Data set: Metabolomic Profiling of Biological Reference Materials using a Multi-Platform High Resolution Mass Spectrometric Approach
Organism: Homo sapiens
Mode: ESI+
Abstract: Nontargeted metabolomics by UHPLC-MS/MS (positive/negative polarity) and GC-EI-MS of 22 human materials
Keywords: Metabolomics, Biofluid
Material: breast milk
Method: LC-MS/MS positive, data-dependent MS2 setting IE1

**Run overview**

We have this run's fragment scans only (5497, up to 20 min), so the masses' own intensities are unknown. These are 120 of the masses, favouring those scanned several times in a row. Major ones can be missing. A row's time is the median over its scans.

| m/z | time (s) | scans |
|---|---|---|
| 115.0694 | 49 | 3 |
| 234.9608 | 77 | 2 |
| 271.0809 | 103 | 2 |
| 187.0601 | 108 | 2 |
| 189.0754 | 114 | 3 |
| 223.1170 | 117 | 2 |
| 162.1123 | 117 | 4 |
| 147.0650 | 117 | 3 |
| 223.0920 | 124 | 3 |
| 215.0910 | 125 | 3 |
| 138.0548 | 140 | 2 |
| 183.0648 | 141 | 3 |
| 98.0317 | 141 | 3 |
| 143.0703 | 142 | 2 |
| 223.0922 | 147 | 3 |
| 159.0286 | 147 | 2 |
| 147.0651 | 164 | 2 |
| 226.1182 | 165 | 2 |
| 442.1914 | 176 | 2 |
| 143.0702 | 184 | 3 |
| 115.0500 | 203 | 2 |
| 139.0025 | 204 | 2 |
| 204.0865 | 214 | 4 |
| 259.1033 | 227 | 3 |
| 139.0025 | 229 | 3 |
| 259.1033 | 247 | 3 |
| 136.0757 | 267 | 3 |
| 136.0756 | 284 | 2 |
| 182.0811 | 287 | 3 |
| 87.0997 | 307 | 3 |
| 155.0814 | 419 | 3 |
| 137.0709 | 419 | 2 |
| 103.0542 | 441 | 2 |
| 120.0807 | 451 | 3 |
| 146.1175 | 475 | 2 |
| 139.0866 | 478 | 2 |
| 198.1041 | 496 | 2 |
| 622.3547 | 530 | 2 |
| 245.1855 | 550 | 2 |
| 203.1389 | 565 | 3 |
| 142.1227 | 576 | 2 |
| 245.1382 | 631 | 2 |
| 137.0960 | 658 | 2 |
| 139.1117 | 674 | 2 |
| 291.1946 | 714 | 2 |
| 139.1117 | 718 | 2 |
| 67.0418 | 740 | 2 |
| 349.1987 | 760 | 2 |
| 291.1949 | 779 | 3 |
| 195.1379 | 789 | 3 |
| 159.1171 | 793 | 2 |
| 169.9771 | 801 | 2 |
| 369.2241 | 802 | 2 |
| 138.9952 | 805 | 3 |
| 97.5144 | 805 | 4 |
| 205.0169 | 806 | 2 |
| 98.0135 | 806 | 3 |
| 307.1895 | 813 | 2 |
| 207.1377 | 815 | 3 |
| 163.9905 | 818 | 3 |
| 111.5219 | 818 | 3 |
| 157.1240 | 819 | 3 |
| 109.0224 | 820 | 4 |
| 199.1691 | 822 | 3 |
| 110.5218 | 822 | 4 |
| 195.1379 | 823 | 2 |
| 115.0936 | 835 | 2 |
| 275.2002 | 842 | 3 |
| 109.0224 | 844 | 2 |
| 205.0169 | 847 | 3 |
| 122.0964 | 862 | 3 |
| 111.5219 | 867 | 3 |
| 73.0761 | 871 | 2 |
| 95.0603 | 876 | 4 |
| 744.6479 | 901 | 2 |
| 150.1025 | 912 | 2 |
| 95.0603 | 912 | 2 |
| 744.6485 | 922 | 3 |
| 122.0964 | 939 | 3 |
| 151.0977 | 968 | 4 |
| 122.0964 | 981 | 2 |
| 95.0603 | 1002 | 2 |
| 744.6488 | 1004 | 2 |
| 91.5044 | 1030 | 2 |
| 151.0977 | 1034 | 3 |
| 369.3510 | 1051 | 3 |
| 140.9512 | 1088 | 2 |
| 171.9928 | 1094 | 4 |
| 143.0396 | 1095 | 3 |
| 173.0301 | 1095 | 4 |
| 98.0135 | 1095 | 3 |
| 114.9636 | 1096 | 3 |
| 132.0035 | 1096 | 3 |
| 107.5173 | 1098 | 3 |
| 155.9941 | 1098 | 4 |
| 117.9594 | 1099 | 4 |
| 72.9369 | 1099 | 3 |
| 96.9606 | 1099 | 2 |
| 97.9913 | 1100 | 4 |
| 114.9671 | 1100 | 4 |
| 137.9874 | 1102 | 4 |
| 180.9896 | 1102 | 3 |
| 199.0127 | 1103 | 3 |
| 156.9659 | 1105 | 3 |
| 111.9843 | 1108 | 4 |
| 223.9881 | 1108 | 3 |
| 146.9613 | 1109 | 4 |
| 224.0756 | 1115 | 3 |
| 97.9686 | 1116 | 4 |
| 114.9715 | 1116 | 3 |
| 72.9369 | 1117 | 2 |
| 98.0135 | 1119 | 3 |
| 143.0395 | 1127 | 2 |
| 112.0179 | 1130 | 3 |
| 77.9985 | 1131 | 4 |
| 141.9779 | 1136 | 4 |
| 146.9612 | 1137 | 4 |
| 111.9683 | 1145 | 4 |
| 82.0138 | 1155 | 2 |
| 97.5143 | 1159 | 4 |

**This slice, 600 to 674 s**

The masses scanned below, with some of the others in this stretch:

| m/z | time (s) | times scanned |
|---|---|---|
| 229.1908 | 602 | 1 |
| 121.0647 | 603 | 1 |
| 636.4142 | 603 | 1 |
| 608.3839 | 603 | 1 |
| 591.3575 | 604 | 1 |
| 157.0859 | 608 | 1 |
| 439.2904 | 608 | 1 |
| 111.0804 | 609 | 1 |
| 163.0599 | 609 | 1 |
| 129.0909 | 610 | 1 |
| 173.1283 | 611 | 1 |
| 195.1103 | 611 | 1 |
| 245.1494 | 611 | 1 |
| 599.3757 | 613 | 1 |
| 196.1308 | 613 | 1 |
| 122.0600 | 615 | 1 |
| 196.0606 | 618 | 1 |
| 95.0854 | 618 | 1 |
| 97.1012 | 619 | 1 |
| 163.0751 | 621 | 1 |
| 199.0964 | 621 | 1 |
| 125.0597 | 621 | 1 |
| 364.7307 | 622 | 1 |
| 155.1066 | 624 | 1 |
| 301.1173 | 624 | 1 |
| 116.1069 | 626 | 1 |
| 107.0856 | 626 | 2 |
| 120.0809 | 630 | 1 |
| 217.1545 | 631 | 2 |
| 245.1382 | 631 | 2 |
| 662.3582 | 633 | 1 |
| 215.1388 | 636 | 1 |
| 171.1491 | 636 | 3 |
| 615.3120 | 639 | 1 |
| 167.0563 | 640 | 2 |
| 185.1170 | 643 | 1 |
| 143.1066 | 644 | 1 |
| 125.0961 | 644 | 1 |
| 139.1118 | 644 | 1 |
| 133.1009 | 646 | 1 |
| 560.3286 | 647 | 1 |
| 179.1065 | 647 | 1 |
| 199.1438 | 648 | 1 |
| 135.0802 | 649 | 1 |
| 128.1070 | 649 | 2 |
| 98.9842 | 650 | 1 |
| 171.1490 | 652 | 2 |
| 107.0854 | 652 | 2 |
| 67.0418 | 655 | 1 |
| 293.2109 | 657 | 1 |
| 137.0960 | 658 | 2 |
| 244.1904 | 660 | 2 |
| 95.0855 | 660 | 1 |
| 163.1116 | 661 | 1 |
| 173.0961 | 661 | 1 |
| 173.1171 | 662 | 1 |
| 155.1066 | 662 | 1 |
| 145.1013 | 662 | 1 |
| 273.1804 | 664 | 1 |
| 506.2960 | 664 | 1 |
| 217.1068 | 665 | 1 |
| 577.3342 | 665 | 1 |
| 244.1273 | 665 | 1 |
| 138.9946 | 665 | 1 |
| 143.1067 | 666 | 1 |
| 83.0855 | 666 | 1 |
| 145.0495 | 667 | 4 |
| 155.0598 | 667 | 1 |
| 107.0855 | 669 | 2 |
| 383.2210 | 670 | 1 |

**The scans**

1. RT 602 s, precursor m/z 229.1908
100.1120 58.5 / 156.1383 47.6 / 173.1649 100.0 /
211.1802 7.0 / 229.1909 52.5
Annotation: Likely N-[6-(propanoylamino)hexyl]propanamide, CCC(=O)NCCCCCCNC(=O)CC (C12H24N2O2, [M+H]+).
Assigned peaks: 229.1909 = C12H25N2O2+ (precursor); 211.1802 = C12H23N2O+ loss of H2O; 173.1649 = C9H21N2O+ loss of C3H4O; 156.1383 = C9H18NO+ loss of C3H7NO; 100.1120 = C6H14N+
Chance of each structure for C12H24N2O2 [M+H]+: N-[6-(propanoylamino)hexyl]propanamide, CCC(=O)NCCCCCCNC(=O)CC, p=74%; something else, p=26%

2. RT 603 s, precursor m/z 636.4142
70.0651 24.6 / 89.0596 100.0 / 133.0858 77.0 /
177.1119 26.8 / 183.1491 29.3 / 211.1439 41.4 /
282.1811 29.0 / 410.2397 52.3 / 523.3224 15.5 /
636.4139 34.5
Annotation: Ion formula probably C28H62NO14+. Class: Organooxygen compounds. This scan alone may not settle the call.
Assigned peaks: 636.4139 = C28H62NO14+ (precursor); 177.1119 = C8H17O4+; 133.0858 = C6H13O3+; 89.0596 = C4H9O2+

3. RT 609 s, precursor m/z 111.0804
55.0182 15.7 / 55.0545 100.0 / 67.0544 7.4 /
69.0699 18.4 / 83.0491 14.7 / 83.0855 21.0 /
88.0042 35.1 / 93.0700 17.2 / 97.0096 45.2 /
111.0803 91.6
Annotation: Ion formula C7H11O+; adduct and structure open.
Assigned peaks: 111.0803 = C7H11O+ (precursor); 93.0700 = C7H9+ loss of H2O; 83.0855 = C6H11+ loss of CO; 83.0491 = C5H7O+ loss of C2H4; 69.0699 = C5H9+ loss of C2H2O; 67.0544 = C5H7+ loss of C2H4O; 55.0545 = C4H7+ loss of C3H4O; 55.0182 = C3H3O+ loss of C4H8
Chance of each structure for C7H12O2 [M+H-H2O]+: 2-heptenoic acid, CCCCC=CC(=O)O, p=13%; 5-propyloxolan-2-one, CCCC1CCC(=O)O1, p=6%; something else, p=81%

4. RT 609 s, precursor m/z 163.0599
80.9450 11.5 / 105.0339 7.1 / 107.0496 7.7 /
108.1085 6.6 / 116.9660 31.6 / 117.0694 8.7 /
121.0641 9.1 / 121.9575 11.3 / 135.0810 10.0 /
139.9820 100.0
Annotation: Ion formula probably C6H11O5+. This ion alone may not settle the call. Much of the strong signal is not assigned to this ion.

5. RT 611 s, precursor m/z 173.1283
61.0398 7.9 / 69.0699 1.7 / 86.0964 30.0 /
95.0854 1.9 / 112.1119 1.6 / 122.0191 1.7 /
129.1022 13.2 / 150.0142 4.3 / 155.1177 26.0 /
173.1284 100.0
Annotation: Likely formula C8H16N2O2 ([M+H]+, ion C8H17N2O2+).
Assigned peaks: 173.1284 = C8H17N2O2+ (precursor); 155.1177 = C8H15N2O+ loss of H2O; 129.1022 = C6H13N2O+ loss of C2H4O; 112.1119 = C7H14N+ loss of CH3NO2; 95.0854 = C7H11+ loss of CH6N2O2; 86.0964 = C5H12N+ loss of C3H5NO2; 69.0699 = C5H9+

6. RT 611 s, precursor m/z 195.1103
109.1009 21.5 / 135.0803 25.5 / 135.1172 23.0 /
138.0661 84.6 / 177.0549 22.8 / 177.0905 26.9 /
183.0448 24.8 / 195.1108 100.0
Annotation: Appears at about the same time as scan 5, and together they fit one molecule, C8H16N2O2, as [M+H]+ there and [M+Na]+ here. So this ion is probably C8H16N2NaO2+.

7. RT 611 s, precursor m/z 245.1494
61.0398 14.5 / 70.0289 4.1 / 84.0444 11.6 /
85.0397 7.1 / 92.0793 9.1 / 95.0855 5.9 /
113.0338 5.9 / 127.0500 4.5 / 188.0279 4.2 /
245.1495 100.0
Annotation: Ion formula C11H21N2O4+; adduct and structure open.
Assigned peaks: 245.1495 = C11H21N2O4+ (precursor); 127.0500 = C5H7N2O2+; 113.0338 = C4H5N2O2+; 95.0855 = C7H11+; 85.0397 = C3H5N2O+; 84.0444 = C4H6NO+; 70.0289 = C3H4NO+

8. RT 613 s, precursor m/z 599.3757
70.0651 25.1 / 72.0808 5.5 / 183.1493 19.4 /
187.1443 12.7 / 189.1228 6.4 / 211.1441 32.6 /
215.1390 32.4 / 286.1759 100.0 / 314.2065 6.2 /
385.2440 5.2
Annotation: Likely formula C28H50N6O8 ([M+H]+, ion C28H51N6O8+).
Assigned peaks: 385.2440 = C18H33N4O5+; 314.2065 = C15H28N3O4+; 286.1759 = C13H24N3O4+; 215.1390 = C10H19N2O3+; 211.1441 = C11H19N2O2+; 189.1228 = C8H17N2O3+; 187.1443 = C9H19N2O2+; 183.1493 = C10H19N2O+; 72.0808 = C4H10N+; 70.0651 = C4H8N+

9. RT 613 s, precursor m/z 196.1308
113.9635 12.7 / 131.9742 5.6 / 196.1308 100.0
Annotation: Ion formula probably C9H19NNaO2+. This ion alone may not settle the call.

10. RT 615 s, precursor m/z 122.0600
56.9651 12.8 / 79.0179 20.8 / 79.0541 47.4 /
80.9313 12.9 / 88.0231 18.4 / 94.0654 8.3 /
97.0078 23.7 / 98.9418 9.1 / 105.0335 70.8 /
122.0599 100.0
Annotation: [M+H]+ of C7H7NO; a weak lead is Benzamide, NC(=O)c1ccccc1 or something close to it.
Assigned peaks: 122.0599 = C7H8NO+ (precursor); 105.0335 = C7H5O+ loss of NH3; 94.0654 = C6H8N+ loss of CO; 79.0541 = C6H7+ loss of HNCO; 79.0179 = C5H3O+ loss of C2H5N
Chance of each structure for C7H7NO [M+H]+: Benzamide, NC(=O)c1ccccc1, p=30%; 4-azatricyclo[3.3.0.02,8]oct-6-en-3-one, O=C1NC2C=CC3C1C23, p=17%; 2-azabicyclo[2.2.2]octa-5,7-dien-3-one, O=C1NC2C=CC1C=C2, p=7%; 5-isocyanatocyclohexa-1,3-diene, O=C=NC1C=CC=CC1, p=3%; something else, p=43%

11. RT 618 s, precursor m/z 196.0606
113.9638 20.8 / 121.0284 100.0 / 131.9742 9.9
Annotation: Ion formula C9H10NO4+; adduct and structure open.
Assigned peaks: 121.0284 = C7H5O2+ loss of C2H5NO2

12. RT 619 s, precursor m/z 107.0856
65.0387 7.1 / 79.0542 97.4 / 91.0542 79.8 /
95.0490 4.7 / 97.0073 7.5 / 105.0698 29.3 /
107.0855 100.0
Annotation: Ion formula C8H11+; adduct and structure open.
Assigned peaks: 107.0855 = C8H11+ (precursor); 91.0542 = C7H7+ loss of CH4; 79.0542 = C6H7+ loss of C2H4; 65.0387 = C5H5+ loss of C3H6

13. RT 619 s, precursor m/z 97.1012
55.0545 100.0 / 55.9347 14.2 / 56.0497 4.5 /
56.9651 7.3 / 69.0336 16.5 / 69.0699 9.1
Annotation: Ion formula C7H13+; adduct and structure open. May be an in-source fragment.
Assigned peaks: 69.0699 = C5H9+ loss of C2H4; 55.0545 = C4H7+ loss of C3H6

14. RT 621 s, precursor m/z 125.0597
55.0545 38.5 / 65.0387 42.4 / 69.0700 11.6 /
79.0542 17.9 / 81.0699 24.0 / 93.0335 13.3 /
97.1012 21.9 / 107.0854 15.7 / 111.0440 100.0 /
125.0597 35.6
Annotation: Ion formula C7H9O2+; adduct and structure open.
Assigned peaks: 125.0597 = C7H9O2+ (precursor); 111.0440 = C6H7O2+ loss of CH2; 93.0335 = C6H5O+ loss of CH4O; 81.0699 = C6H9+ loss of CO2; 79.0542 = C6H7+ loss of CH2O2; 69.0700 = C5H9+ loss of C2O2; 65.0387 = C5H5+ loss of C2H4O2; 55.0545 = C4H7+ loss of C3H2O2
Chance of each structure for C7H8O2 [M+H]+: Guaiacol, COc1ccccc1O, p=13%; something else, p=87%

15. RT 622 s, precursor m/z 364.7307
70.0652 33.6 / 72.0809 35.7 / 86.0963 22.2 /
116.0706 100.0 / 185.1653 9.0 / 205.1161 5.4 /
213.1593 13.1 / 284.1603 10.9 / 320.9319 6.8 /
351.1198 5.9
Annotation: By mass alone: 116.0706 C5H10NO2+, 86.0963 C5H12N+, 72.0809 C4H10N+, 70.0652 C4H8N+. No formula scored well. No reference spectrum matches.

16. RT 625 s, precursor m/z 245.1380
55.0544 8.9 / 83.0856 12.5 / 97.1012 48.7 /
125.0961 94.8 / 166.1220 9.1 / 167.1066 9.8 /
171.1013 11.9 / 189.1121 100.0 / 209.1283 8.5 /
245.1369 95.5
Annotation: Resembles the [M+H]+ spectrum of Diethyl 2-methyl-3-oxosuccinate (CCOC(=O)C(=O)C(C)C(=O)OCC, m/z 203.0914); the precursor differs by +C3H6. Likely C12H20O5, observed as [M+H]+. The scaffold is a hypothesis.
Assigned peaks: 245.1369 = C12H21O5+ (precursor); 189.1121 = C9H17O4+ loss of C3H4O; 171.1013 = C9H15O3+ loss of C3H6O2; 125.0961 = C8H13O+; 97.1012 = C7H13+; 83.0856 = C6H11+; 55.0544 = C4H7+

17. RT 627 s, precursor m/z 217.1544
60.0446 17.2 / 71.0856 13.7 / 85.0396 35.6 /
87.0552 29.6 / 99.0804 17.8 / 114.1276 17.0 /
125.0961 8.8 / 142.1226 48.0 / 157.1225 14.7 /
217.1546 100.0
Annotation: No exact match. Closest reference: prima-1, O=C1C2CCN(CC2)C1(CO)CO ([M+NH4]+ 203.1390), shifted by +14.0157 (+CH2). Ion C10H21N2O3+, neutral C10H17NO3. Most simply one more CH2 (methylated form or homolog), position undetermined. Treat the relationship as a lead only.
Assigned peaks: 217.1546 = C10H21N2O3+ (precursor); 157.1225 = C9H17O2+ loss of CH4N2O; 142.1226 = C8H16NO+ loss of C2H5NO2; 125.0961 = C8H13O+ loss of C2H8N2O2; 114.1276 = C7H16N+; 99.0804 = C6H11O+; 87.0552 = C3H7N2O+; 85.0396 = C3H5N2O+; 71.0856 = C5H11+; 60.0446 = C2H6NO+

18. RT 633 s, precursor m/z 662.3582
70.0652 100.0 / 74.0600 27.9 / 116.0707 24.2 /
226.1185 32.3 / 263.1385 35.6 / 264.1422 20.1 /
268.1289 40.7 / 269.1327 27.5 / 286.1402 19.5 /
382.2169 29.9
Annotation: By mass alone: 116.0707 C5H10NO2+, 74.0600 C3H8NO+, 70.0652 C4H8N+. No formula scored well. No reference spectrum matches.

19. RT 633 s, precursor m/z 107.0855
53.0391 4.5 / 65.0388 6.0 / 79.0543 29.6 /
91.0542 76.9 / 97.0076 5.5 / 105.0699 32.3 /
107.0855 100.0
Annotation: Ion formula C8H11+; adduct and structure open.
Assigned peaks: 107.0855 = C8H11+ (precursor); 91.0542 = C7H7+ loss of CH4; 79.0543 = C6H7+ loss of C2H4; 65.0388 = C5H5+ loss of C3H6; 53.0391 = C4H5+ loss of C4H6

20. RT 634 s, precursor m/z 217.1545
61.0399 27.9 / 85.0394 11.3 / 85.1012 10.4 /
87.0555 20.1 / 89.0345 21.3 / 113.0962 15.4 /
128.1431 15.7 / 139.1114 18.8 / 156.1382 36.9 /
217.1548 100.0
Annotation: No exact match. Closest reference: prima-1, O=C1C2CCN(CC2)C1(CO)CO ([M+NH4]+ 203.1390), shifted by +14.0157 (+CH2). Ion C10H21N2O3+, neutral C10H17NO3. The formula is firmer than the structure.
Assigned peaks: 217.1548 = C10H21N2O3+ (precursor); 156.1382 = C9H18NO+ loss of CH3NO2; 139.1114 = C9H15O+ loss of CH6N2O2; 128.1431 = C8H18N+ loss of C2H3NO3; 113.0962 = C7H13O+; 89.0345 = C2H5N2O2+; 87.0555 = C3H7N2O+; 85.1012 = C6H13+; 85.0394 = C3H5N2O+

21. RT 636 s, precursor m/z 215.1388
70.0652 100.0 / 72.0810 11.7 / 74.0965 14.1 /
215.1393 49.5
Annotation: [M+H]+ of C10H18N2O3; a weak lead is H-Pro-Val-OH, CC(C)C(NC(=O)C1CCCN1)C(=O)O or something close to it.
Assigned peaks: 215.1393 = C10H19N2O3+ (precursor); 74.0965 = C4H12N+; 72.0810 = C4H10N+; 70.0652 = C4H8N+
Chance of each structure for C10H18N2O3 [M+H]+: H-Pro-Val-OH, CC(C)C(NC(=O)C1CCCN1)C(=O)O, p=38%; something else, p=62%

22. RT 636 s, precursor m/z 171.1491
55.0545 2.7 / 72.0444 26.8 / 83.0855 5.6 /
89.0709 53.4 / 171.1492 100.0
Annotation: Likely formula C9H18N2O ([M+H]+, ion C9H19N2O+).
Assigned peaks: 171.1492 = C9H19N2O+ (precursor); 89.0709 = C3H9N2O+ loss of C6H10; 83.0855 = C6H11+ loss of C3H8N2O; 72.0444 = C3H6NO+ loss of C6H13N; 55.0545 = C4H7+
Chance of each structure for C9H18N2O [M+H]+: 3-Cyclohexyl-1,1-dimethylurea, CN(C)C(=O)NC1CCCCC1, p=28%; something else, p=72%

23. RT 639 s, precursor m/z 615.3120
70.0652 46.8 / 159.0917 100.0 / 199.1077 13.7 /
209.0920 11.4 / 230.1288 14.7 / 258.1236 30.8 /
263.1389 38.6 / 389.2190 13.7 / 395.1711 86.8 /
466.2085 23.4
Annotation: Likely formula C30H42N6O8 ([M+H]+, ion C30H43N6O8+).
Assigned peaks: 466.2085 = C24H28N5O5+; 389.2190 = C20H29N4O4+; 263.1389 = C14H19N2O3+; 258.1236 = C14H16N3O2+; 230.1288 = C13H16N3O+; 209.0920 = C10H13N2O3+; 199.1077 = C9H15N2O3+; 159.0917 = C10H11N2+; 70.0652 = C4H8N+

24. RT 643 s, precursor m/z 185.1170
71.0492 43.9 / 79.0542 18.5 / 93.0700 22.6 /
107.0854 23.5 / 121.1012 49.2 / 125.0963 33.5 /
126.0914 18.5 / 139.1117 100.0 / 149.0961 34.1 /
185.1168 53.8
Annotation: Ion formula C10H17O3+; adduct and structure open.
Assigned peaks: 185.1168 = C10H17O3+ (precursor); 149.0961 = C10H13O+ loss of 2 H2O; 139.1117 = C9H15O+ loss of CH2O2; 125.0963 = C8H13O+ loss of C2H4O2; 121.1012 = C9H13+ loss of CH2O2 + H2O; 107.0854 = C8H11+ loss of C2H6O3; 93.0700 = C7H9+ loss of C3H8O3; 79.0542 = C6H7+; 71.0492 = C4H7O+

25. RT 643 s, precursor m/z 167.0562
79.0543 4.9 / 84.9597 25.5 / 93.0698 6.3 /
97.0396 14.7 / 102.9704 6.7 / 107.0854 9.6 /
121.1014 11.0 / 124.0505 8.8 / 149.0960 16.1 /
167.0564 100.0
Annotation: Ion formula probably C6H7N4O2+.

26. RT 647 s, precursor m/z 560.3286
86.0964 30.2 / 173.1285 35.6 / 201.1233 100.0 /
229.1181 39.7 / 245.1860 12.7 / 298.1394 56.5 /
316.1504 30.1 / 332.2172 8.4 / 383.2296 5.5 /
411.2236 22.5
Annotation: Likely formula C25H45N5O9 ([M+H]+, ion C25H46N5O9+). Class: Carboxylic acids and derivatives.
Assigned peaks: 411.2236 = C19H31N4O6+; 383.2296 = C18H31N4O5+; 332.2172 = C15H30N3O5+; 316.1504 = C13H22N3O6+; 298.1394 = C13H20N3O5+; 245.1860 = C12H25N2O3+; 229.1181 = C10H17N2O4+; 201.1233 = C9H17N2O3+; 173.1285 = C8H17N2O2+; 86.0964 = C5H12N+

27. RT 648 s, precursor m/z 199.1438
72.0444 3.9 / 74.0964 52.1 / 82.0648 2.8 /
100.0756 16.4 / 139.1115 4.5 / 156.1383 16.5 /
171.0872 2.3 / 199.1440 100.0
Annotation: Ion formula C10H19N2O2+; adduct and structure open.
Assigned peaks: 199.1440 = C10H19N2O2+ (precursor); 156.1383 = C9H18NO+ loss of HNCO; 139.1115 = C9H15O+ loss of CH4N2O; 100.0756 = C5H10NO+ loss of C5H9NO; 82.0648 = C5H8N+; 74.0964 = C4H12N+; 72.0444 = C3H6NO+

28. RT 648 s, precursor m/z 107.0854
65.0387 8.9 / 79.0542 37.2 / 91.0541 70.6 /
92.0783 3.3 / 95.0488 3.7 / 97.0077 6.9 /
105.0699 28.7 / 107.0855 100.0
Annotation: Ion formula C8H11+; adduct and structure open.
Assigned peaks: 107.0855 = C8H11+ (precursor); 91.0541 = C7H7+ loss of CH4; 79.0542 = C6H7+ loss of C2H4; 65.0387 = C5H5+ loss of C3H6
Chance of each structure for C8H12O [M+H-H2O]+: 2,5-dimethylcyclohexa-2,4-dien-1-ol, CC1=CC=C(C)C(O)C1, p=7%; 1,5-dimethylcyclohexa-2,4-dien-1-ol, CC1=CC=CC(C)(O)C1, p=6%; 1,4-dimethylcyclohexa-2,4-dien-1-ol, CC1=CCC(C)(O)C=C1, p=5%; something else, p=82%

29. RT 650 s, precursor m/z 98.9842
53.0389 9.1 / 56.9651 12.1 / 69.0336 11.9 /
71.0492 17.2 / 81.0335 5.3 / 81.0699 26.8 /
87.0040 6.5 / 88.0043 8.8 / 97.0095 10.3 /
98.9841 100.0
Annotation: No formula scored well. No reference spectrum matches.

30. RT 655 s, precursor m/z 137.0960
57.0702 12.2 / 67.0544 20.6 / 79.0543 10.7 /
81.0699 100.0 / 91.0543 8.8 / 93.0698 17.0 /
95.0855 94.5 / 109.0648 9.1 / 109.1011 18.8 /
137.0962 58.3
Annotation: Ion formula C9H13O+; adduct and structure open.
Assigned peaks: 137.0962 = C9H13O+ (precursor); 109.1011 = C8H13+ loss of CO; 109.0648 = C7H9O+ loss of C2H4; 95.0855 = C7H11+ loss of C2H2O; 93.0698 = C7H9+ loss of C2H4O; 91.0543 = C7H7+ loss of C2H6O; 81.0699 = C6H9+ loss of C3H4O; 79.0543 = C6H7+ loss of C3H6O; 67.0544 = C5H7+ loss of C4H6O; 57.0702 = C4H9+ loss of C5H4O
Chance of each structure for C9H12O [M+H]+: 4-Ethyl-2-methylphenol, CCc1ccc(O)c(C)c1, p=5%; 2-Ethyl-6-methylphenol, CCc1cccc(C)c1O, p=4%; Cc1ccc(C(C)O)cc1, p=4%; 2-Ethyl-4-methylphenol, CCc1cc(C)ccc1O, p=3%; something else, p=84%

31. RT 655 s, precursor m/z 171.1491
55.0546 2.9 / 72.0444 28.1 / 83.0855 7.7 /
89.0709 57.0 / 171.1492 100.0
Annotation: Likely formula C9H18N2O ([M+H]+, ion C9H19N2O+).
Assigned peaks: 171.1492 = C9H19N2O+ (precursor); 89.0709 = C3H9N2O+ loss of C6H10; 83.0855 = C6H11+ loss of C3H8N2O; 72.0444 = C3H6NO+ loss of C6H13N; 55.0546 = C4H7+
Chance of each structure for C9H18N2O [M+H]+: 3-Cyclohexyl-1,1-dimethylurea, CN(C)C(=O)NC1CCCCC1, p=28%; something else, p=72%

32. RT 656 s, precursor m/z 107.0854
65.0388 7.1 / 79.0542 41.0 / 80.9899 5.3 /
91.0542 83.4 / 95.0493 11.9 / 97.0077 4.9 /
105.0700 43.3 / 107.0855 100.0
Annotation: Ion formula C8H11+; adduct and structure open.
Assigned peaks: 107.0855 = C8H11+ (precursor); 91.0542 = C7H7+ loss of CH4; 79.0542 = C6H7+ loss of C2H4; 65.0388 = C5H5+ loss of C3H6
Chance of each structure for C8H12O [M+H-H2O]+: 2,5-dimethylcyclohexa-2,4-dien-1-ol, CC1=CC=C(C)C(O)C1, p=7%; 1,5-dimethylcyclohexa-2,4-dien-1-ol, CC1=CC=CC(C)(O)C1, p=6%; 1,4-dimethylcyclohexa-2,4-dien-1-ol, CC1=CCC(C)(O)C=C1, p=5%; something else, p=82%

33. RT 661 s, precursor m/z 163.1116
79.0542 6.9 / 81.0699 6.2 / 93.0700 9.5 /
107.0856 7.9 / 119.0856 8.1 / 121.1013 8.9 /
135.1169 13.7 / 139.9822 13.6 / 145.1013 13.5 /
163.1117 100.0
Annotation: Ion formula C11H15O+; adduct and structure open.
Assigned peaks: 163.1117 = C11H15O+ (precursor); 145.1013 = C11H13+ loss of H2O; 135.1169 = C10H15+ loss of CO; 121.1013 = C9H13+ loss of C2H2O; 119.0856 = C9H11+ loss of C2H4O; 107.0856 = C8H11+ loss of C3H4O; 93.0700 = C7H9+ loss of C4H6O; 81.0699 = C6H9+ loss of C5H6O; 79.0542 = C6H7+ loss of C5H8O

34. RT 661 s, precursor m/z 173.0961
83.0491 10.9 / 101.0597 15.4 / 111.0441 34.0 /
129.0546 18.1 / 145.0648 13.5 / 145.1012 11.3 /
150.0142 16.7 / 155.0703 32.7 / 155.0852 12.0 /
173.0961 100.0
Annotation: Ion formula probably C12H13O+.

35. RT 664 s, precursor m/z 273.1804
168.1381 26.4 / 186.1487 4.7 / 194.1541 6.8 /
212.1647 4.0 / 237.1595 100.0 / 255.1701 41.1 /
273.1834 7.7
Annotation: Likely formula C13H24N2O4 ([M+H]+, ion C13H25N2O4+).
Assigned peaks: 273.1834 = C13H25N2O4+ (precursor); 255.1701 = C13H23N2O3+ loss of H2O; 237.1595 = C13H21N2O2+ loss of 2 H2O; 212.1647 = C12H22NO2+ loss of CH3NO2; 194.1541 = C12H20NO+ loss of CH5NO3; 186.1487 = C10H20NO2+ loss of C3H5NO2; 168.1381 = C10H18NO+

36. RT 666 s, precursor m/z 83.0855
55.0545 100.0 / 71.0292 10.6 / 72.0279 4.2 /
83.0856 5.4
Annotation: Ion formula C6H11+; adduct and structure open.
Assigned peaks: 83.0856 = C6H11+ (precursor); 55.0545 = C4H7+ loss of C2H4
Chance of each structure for C6H12O [M+H-H2O]+: 3-Hexen-1-ol, CCC=CCCO, p=10%; 1-hexen-3-ol, C=CC(O)CCC, p=8%; Cyclohexanol, OC1CCCCC1, p=6%; something else, p=76%

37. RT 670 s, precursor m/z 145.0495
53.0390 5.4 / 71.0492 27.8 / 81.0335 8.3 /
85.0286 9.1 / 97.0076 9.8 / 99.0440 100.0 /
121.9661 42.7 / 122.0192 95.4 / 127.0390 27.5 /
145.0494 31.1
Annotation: Ion formula C6H9O4+; adduct and structure open.
Assigned peaks: 145.0494 = C6H9O4+ (precursor); 127.0390 = C6H7O3+ loss of H2O; 99.0440 = C5H7O2+ loss of CH2O2; 85.0286 = C4H5O2+ loss of C2H4O2; 81.0335 = C5H5O+ loss of CH2O2 + H2O; 71.0492 = C4H7O+ loss of C2H2O3; 53.0390 = C4H5+ loss of C2H4O4

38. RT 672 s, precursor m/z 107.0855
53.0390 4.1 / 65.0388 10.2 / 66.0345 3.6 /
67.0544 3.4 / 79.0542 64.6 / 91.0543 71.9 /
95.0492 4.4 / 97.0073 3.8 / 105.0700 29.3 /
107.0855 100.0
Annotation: Ion formula C8H11+; adduct and structure open.
Assigned peaks: 107.0855 = C8H11+ (precursor); 91.0543 = C7H7+ loss of CH4; 79.0542 = C6H7+ loss of C2H4; 67.0544 = C5H7+ loss of C3H4; 65.0388 = C5H5+ loss of C3H6; 53.0390 = C4H5+ loss of C4H6

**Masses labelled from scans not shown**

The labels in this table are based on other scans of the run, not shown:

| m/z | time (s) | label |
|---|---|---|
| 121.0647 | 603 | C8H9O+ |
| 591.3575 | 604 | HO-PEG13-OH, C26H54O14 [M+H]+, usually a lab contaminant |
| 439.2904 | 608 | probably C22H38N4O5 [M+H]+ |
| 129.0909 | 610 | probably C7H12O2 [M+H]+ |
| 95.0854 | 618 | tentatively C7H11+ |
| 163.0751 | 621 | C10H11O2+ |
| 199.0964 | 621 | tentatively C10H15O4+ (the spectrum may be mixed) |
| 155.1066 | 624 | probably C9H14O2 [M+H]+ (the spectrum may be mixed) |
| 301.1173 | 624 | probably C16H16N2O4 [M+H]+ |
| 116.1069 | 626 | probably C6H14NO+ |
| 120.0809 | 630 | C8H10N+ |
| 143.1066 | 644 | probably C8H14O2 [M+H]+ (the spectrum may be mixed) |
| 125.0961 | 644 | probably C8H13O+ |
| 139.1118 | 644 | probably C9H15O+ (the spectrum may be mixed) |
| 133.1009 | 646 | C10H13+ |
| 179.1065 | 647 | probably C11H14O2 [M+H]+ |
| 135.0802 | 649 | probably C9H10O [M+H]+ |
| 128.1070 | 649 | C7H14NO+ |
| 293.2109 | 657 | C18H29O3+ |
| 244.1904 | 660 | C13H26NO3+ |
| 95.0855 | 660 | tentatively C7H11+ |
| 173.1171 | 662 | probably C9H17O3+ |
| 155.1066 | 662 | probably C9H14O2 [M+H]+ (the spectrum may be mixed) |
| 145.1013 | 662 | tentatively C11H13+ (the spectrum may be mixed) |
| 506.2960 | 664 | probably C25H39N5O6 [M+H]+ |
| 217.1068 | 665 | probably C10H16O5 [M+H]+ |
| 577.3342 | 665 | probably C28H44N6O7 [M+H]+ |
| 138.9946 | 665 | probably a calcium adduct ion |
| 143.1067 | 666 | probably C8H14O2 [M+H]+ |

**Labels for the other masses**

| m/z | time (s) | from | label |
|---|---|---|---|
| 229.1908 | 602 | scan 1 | likely N-[6-(propanoylamino)hexyl]propanamide, C12H24N2O2 [M+H]+ |
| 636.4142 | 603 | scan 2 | tentatively C28H62NO14+ |
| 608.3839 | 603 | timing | probably [M+NH4]+ of the molecule that gives 591.3575 (HO-PEG13-OH), usually a lab contaminant |
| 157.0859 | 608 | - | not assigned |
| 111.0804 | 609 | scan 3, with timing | probably [M+H-H2O]+ of the molecule that gives 129.0909 (C7H12O2) |
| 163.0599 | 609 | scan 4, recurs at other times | tentatively C6H11O5+ (the spectrum may be mixed) (perhaps background, or a peak's tail) |
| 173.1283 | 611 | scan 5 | probably C8H16N2O2 [M+H]+ |
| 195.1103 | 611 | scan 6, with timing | probably [M+Na]+ of the molecule that gives 173.1283 (C8H16N2O2) |
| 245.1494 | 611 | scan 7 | C11H21N2O4+ |
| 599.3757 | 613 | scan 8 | probably C28H50N6O8 [M+H]+ |
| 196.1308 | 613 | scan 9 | tentatively C9H19NNaO2+ |
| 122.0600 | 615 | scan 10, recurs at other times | tentatively Benzamide or an isomer, C7H7NO [M+H]+ (perhaps background, or a peak's tail) |
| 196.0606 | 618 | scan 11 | C9H10NO4+ |
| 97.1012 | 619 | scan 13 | probably C7H13+ |
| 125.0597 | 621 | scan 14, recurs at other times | C7H9O2+ (perhaps background, or a peak's tail) |
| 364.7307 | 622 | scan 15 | not assigned |
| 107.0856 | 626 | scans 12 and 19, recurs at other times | C8H11+ (perhaps background, or a peak's tail) |
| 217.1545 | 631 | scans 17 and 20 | probably C10H17NO3 [M+NH4]+ |
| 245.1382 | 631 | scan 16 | probably C12H20O5 [M+H]+ |
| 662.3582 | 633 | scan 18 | not assigned |
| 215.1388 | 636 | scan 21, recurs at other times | tentatively H-Pro-Val-OH or an isomer, C10H18N2O3 [M+H]+ (perhaps background, or a peak's tail) |
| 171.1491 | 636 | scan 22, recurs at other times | probably C9H18N2O [M+H]+ (perhaps background, or a peak's tail) |
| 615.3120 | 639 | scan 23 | probably C30H42N6O8 [M+H]+ |
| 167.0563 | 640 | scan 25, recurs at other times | tentatively C6H7N4O2+ (perhaps background, or a peak's tail) |
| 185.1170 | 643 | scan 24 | C10H17O3+ |
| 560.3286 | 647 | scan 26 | probably C25H45N5O9 [M+H]+ |
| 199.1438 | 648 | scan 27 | C10H19N2O2+ |
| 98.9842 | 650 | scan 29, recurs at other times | not assigned (perhaps background, or a peak's tail) |
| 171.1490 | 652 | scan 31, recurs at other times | probably C9H18N2O [M+H]+ (perhaps background, or a peak's tail) |
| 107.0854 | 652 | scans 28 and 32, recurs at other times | C8H11+ (perhaps background, or a peak's tail) |
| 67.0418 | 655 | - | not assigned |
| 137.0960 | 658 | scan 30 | C9H13O+ |
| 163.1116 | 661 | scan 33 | C11H15O+ |
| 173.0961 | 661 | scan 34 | tentatively C12H13O+ |
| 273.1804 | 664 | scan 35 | probably C13H24N2O4 [M+H]+ |
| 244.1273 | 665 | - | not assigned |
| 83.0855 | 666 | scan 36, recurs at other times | C6H11+ (perhaps background, or a peak's tail) |
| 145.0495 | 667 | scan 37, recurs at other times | C6H9O4+ (perhaps background, or a peak's tail) |
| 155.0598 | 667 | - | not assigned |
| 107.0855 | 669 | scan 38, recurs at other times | C8H11+ (perhaps background, or a peak's tail) |
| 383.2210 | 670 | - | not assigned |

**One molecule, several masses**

- At 604 s, 2 masses probably come from one molecule, HO-PEG13-OH (C26H54O14), usually a lab contaminant: 591.3575 [M+H]+ and 608.3839 [M+NH4]+.
- At 610 s, 2 masses probably come from one molecule, C7H12O2: 129.0909 [M+H]+ and 111.0804 [M+H-H2O]+.
- At 611 s, 2 masses probably come from one molecule, C8H16N2O2: 173.1283 [M+H]+ and 195.1103 [M+Na]+.